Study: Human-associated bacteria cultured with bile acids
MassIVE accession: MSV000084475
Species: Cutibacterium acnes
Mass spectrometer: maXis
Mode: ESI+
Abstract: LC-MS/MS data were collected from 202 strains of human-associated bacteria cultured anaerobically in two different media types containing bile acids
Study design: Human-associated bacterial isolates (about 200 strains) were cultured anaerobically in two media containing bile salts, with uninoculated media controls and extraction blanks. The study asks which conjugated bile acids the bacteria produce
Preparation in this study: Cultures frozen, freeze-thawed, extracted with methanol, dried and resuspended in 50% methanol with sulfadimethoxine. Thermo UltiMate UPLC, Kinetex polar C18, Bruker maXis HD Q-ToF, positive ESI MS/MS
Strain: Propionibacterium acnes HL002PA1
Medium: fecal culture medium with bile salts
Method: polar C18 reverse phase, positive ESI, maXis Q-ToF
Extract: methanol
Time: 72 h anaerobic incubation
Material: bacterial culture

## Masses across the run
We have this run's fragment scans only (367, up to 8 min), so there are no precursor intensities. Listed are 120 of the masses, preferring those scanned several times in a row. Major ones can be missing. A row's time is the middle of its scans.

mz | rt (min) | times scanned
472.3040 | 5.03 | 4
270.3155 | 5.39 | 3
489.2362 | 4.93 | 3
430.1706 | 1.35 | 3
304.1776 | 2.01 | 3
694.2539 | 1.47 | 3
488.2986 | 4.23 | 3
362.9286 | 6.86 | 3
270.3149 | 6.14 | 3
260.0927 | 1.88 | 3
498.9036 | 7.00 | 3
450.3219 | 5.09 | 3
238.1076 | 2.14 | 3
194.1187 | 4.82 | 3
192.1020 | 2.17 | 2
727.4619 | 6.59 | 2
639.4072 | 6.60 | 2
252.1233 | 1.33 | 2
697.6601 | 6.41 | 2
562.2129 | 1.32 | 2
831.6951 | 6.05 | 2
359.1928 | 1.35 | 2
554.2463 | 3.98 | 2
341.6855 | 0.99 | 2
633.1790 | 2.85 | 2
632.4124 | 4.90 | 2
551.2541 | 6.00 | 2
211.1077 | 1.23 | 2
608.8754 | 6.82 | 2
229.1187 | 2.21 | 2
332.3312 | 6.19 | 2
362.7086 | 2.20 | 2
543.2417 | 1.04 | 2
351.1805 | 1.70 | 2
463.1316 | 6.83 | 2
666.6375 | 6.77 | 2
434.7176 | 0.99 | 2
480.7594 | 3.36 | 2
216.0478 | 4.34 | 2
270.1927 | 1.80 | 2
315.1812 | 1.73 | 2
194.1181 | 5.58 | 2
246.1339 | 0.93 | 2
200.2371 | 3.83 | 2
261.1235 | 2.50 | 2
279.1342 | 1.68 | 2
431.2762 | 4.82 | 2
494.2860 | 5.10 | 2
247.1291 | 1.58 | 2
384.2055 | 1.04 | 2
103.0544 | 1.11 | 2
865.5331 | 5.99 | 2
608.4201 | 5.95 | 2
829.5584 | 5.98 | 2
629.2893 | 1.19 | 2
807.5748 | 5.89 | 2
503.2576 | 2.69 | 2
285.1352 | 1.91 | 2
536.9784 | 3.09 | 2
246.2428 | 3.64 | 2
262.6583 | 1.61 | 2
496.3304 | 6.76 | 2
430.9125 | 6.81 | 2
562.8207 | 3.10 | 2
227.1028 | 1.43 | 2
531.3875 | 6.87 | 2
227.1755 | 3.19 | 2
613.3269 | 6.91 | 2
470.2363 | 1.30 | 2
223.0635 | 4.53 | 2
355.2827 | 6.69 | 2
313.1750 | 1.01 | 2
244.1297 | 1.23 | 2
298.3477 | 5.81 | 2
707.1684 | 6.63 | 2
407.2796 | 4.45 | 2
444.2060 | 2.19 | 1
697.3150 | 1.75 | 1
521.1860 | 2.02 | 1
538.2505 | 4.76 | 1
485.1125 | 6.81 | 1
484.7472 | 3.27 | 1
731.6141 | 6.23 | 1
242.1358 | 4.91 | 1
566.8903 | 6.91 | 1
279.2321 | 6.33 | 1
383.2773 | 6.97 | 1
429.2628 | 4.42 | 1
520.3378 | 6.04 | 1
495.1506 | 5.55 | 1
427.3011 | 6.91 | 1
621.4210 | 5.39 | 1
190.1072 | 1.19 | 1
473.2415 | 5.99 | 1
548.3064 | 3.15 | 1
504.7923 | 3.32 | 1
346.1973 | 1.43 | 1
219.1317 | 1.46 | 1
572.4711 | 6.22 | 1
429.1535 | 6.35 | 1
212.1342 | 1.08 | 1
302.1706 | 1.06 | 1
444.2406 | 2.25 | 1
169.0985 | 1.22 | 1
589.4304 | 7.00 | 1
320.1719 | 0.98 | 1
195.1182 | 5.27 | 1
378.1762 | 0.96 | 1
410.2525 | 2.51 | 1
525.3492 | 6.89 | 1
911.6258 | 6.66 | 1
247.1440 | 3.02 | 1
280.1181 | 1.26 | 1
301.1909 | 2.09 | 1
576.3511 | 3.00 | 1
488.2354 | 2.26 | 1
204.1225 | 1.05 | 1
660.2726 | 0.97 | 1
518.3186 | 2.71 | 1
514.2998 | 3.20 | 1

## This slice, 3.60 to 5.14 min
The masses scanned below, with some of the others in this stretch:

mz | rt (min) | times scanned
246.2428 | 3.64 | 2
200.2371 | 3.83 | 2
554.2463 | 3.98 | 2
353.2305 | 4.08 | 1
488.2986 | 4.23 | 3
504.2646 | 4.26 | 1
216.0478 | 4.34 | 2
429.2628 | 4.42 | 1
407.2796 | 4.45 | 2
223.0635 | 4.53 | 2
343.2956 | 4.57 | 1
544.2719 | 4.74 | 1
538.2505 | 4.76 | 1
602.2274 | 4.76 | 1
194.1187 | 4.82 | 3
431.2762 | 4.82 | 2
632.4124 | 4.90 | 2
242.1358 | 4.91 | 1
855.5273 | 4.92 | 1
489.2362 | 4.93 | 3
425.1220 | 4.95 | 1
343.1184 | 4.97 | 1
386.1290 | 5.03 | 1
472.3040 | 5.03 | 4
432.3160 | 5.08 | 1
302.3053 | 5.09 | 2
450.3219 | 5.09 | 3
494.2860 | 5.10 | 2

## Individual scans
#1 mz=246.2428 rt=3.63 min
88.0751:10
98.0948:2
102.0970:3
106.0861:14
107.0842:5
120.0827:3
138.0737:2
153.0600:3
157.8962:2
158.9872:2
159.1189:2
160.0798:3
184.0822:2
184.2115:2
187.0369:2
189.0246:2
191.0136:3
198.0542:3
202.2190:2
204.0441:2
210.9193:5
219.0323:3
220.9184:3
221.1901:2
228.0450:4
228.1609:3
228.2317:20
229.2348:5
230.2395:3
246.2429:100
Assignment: Composition C14H32NO2+; not identified further.

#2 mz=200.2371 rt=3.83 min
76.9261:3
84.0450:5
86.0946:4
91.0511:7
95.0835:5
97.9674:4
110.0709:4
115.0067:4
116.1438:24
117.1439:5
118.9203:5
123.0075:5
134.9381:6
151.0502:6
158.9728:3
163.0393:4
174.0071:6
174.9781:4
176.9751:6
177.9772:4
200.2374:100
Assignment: Best ion formula, uncertain: C13H30N+.

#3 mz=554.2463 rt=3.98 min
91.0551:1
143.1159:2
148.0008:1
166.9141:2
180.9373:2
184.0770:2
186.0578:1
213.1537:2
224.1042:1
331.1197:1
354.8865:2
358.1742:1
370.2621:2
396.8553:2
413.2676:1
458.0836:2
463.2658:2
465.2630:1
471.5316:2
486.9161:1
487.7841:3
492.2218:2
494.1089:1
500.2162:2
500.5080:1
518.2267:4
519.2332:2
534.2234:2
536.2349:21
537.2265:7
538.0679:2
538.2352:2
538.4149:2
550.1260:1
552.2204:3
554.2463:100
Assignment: Losses from the precursor: H2O to 536.2349, 2 H2O to 518.2267. Fragments with one fitting formula: 91.0551 C7H7+. No confident formula. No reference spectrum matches.

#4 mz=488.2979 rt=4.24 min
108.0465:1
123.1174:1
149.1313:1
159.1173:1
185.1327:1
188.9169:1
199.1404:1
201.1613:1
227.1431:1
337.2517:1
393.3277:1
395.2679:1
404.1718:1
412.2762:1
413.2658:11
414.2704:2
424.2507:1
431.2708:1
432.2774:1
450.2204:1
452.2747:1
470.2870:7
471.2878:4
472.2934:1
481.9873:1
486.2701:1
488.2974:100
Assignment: Likely glycocholic acid, CC(CCC(=O)NCC(=O)O)C1CCC2C3C(O)CC4CC(O)CCC4(C)C3CC(O)C12C or a close isomer (C26H43NO6, [M+Na]+). Likely class: Steroids and steroid derivatives.
Possible structures for C26H43NO6 [M+Na]+ (probability): glycocholic acid, CC(CCC(=O)NCC(=O)O)C1CCC2C3C(O)CC4CC(O)CCC4(C)C3CC(O)C12C (37%); CC(CCC(=O)NCC(=O)O)C1CCC2C3CC(O)C4CC(O)CCC4(C)C3CC(O)C12C (11%); CC(CCC(=O)NCC(=O)O)C1CCC2C3(O)CCC4CC(O)CCC4(C)C3CC(O)C12C (5%); something else (47%)
Peak formulas, by exact mass: 123.1174 = C9H15+; 159.1173 = C12H15+; 185.1327 = C14H17+; 227.1431 = C16H19O+; 413.2658 = C24H38NaO4+ (C2H5NO2 lost); 470.2870 = C26H41NNaO5+ (H2O lost); 488.2974 = C26H43NNaO6+ (precursor)

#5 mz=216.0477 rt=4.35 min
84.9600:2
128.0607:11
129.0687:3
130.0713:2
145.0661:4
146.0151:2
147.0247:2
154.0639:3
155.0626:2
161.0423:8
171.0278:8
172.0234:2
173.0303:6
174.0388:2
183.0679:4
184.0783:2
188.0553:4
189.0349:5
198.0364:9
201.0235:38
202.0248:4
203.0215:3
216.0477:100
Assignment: Ion C12H10NOS+, likely [M+H]+ of C12H9NOS; structure open. This scan alone may not settle the call.
Peak formulas, by exact mass: 161.0423 = C10H9S+ (C2HNO lost); 173.0303 = C10H7NS+•; 183.0679 = C12H9NO+•; 198.0364 = C12H8NS+ (H2O lost); 201.0235 = C11H7NOS+•; 216.0477 = C12H10NOS+ (precursor)

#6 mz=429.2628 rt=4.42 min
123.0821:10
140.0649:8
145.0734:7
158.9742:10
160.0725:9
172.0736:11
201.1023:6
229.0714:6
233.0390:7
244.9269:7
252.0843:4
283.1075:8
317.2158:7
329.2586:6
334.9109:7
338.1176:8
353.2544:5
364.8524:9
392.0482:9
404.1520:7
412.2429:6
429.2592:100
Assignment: Best ion formula, uncertain: C24H38NaO5+. This scan alone may not settle the call.

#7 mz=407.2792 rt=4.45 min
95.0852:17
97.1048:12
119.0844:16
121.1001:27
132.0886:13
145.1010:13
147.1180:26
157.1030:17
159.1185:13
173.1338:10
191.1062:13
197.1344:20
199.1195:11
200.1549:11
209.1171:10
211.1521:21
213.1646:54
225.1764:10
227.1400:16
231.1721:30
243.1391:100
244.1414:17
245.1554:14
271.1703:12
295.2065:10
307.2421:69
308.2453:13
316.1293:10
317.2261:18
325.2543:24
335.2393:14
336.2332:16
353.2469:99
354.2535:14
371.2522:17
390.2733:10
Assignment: Composition C24H39O5+; not identified further. This scan alone may not settle the call.

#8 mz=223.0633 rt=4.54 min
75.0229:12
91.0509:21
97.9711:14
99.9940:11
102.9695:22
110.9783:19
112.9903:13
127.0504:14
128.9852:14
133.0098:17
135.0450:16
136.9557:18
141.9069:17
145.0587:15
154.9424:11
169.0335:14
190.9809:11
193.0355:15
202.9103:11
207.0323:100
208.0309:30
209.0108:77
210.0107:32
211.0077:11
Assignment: Best ion formula, uncertain: C9H19S3+. This scan alone may not settle the call. Much of the strong signal is not assigned to this ion.

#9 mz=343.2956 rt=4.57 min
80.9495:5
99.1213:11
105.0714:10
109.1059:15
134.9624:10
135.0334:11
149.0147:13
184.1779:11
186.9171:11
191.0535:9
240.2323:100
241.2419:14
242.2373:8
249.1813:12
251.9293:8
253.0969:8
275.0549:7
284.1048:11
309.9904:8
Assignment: Composition C19H39N2O3+; not identified further.

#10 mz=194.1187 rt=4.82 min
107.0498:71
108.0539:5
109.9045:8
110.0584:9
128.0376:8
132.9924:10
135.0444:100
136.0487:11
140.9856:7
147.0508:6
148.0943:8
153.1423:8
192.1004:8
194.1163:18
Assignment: Composition C11H16NO2+; not identified further. This scan alone may not settle the call.
Possible structures for C11H16NO2 [M]+ (probability): (4-carboxyphenyl)methyl-trimethylazanium, C[N+](C)(C)Cc1ccc(C(=O)O)cc1 (24%); something else (76%)
Peak formulas, by exact mass: 107.0498 = C7H7O+ (C4H9NO lost); 135.0444 = C8H7O2+ (C3H9N lost); 194.1163 = C11H16NO2+ (precursor)

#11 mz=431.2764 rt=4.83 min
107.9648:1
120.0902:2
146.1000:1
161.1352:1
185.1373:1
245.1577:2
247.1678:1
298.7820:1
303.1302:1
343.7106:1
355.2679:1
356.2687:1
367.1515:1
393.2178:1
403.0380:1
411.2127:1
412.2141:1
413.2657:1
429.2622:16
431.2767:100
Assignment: Composition C24H40NaO5+; not identified further.

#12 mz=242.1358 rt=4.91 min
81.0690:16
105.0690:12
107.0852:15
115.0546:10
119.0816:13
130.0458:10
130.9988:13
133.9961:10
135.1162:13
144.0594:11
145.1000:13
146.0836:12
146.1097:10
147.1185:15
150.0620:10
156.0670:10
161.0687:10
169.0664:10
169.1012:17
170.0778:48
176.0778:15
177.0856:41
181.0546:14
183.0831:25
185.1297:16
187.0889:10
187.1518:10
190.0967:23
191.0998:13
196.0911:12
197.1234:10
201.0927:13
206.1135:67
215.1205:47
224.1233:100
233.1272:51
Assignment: Losses from the precursor: 2 H2O to 206.1135. Fragments with one fitting formula: 81.0690 C6H9+. No confident formula. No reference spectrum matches.

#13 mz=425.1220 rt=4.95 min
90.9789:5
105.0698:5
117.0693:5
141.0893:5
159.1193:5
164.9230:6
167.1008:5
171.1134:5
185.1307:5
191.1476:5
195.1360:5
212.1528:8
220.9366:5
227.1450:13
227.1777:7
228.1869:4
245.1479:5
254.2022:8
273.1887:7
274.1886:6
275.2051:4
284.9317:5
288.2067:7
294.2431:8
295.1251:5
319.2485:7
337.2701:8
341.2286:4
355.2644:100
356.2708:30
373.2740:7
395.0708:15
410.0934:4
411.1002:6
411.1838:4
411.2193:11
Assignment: Best ion formula, uncertain: C21H22NaO8+. This scan alone may not settle the call. Much of the strong signal is not assigned to this ion.

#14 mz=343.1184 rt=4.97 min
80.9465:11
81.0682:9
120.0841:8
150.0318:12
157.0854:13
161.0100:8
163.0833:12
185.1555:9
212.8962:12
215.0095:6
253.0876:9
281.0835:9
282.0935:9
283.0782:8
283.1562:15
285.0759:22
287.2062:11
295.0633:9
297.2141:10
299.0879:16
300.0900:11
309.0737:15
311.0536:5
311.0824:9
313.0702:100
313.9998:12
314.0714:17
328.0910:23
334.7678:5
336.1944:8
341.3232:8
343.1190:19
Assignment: Ion C19H19O6+, likely [M+H]+ of C19H18O6; structure open.

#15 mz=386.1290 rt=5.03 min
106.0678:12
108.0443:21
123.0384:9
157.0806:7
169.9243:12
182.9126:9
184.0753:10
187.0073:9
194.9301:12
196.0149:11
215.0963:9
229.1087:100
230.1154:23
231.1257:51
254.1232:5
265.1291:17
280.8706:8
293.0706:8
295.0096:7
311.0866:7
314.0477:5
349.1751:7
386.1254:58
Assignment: Best ion formula, uncertain: C18H20N5O3S+.
Peak formulas, by exact mass: 106.0678 = C4H12NS+; 108.0443 = C6H6NO+; 215.0963 = C8H15N4OS+ (C10H5NO2 lost); 229.1087 = C12H13N4O+ (C6H7NO2S lost); 230.1154 = C12H14N4O+•; 231.1257 = C14H17NO2+•; 254.1232 = C10H16N5O3+ (C8H4S lost); 265.1291 = C12H17N4O3+ (C6H3NS lost); 293.0706 = C12H13N4O3S+ (C6H7N lost); 311.0866 = C17H15N2O2S+ (CH5N3O lost); 386.1254 = C18H20N5O3S+ (precursor)

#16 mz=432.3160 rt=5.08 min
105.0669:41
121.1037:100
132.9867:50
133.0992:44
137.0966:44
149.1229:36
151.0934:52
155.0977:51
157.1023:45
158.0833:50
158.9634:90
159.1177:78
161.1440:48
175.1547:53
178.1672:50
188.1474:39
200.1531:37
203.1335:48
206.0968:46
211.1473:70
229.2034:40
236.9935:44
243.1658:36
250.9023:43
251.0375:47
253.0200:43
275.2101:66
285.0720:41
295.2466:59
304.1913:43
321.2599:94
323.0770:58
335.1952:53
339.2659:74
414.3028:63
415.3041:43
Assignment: Fragments with one fitting formula: 159.1177 C12H15+, 137.0966 C9H13O+. No confident formula. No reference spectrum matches.

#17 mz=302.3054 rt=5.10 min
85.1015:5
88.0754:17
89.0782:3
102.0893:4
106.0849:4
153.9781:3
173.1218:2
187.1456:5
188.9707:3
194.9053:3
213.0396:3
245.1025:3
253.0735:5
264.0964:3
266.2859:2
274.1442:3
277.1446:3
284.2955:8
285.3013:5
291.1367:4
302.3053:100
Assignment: Composition C18H40NO2+; not identified further.

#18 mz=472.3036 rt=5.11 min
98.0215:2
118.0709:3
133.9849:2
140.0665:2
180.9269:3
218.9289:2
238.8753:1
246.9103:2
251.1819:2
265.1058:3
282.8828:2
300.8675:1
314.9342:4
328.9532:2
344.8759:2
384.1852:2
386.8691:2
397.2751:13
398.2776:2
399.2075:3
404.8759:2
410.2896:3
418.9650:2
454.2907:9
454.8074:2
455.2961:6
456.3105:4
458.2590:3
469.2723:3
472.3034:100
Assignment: [M+Na]+ of C26H43NO5; best candidate, uncertain: glycodeoxycholic acid, CC(CCC(=O)NCC(=O)O)C1CCC2C3CCC4CC(O)CCC4(C)C3CC(O)C12C.

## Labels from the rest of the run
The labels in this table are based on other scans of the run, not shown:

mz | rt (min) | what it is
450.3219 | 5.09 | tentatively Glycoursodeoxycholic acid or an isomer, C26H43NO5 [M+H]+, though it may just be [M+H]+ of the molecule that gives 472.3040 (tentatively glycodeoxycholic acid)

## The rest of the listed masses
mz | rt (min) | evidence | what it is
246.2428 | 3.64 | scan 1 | probably C14H32NO2+
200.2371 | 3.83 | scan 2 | tentatively C13H30N+
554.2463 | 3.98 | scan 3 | no label
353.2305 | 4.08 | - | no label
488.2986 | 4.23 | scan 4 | likely glycocholic acid or an isomer, C26H43NO6 [M+Na]+
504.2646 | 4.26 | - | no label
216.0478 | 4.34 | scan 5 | probably C12H9NOS [M+H]+
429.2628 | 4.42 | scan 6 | tentatively C24H38NaO5+
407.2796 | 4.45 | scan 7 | probably C24H39O5+
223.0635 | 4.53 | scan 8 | tentatively C9H19S3+ (the spectrum may be mixed)
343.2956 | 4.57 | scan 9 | probably C19H39N2O3+
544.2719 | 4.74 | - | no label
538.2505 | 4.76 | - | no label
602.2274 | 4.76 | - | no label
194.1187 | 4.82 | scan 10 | probably C11H16NO2+
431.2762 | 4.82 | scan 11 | probably C24H40NaO5+
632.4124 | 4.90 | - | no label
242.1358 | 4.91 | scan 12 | no label
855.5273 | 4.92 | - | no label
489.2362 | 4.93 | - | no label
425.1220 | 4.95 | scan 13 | tentatively C21H22NaO8+ (the spectrum may be mixed)
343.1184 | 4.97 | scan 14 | probably C19H18O6 [M+H]+
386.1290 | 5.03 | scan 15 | tentatively C18H20N5O3S+
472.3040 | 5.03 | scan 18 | tentatively glycodeoxycholic acid, C26H43NO5 [M+Na]+
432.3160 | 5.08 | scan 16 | no label
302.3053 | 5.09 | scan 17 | probably C18H40NO2+
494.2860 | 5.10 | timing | probably [M+2Na-H]+ of the molecule that gives 472.3040 (tentatively glycodeoxycholic acid)

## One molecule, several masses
- At 5.03 min, 2 masses probably come from one molecule, tentatively glycodeoxycholic acid (C26H43NO5): 472.3040 [M+Na]+ and 494.2860 [M+2Na-H]+.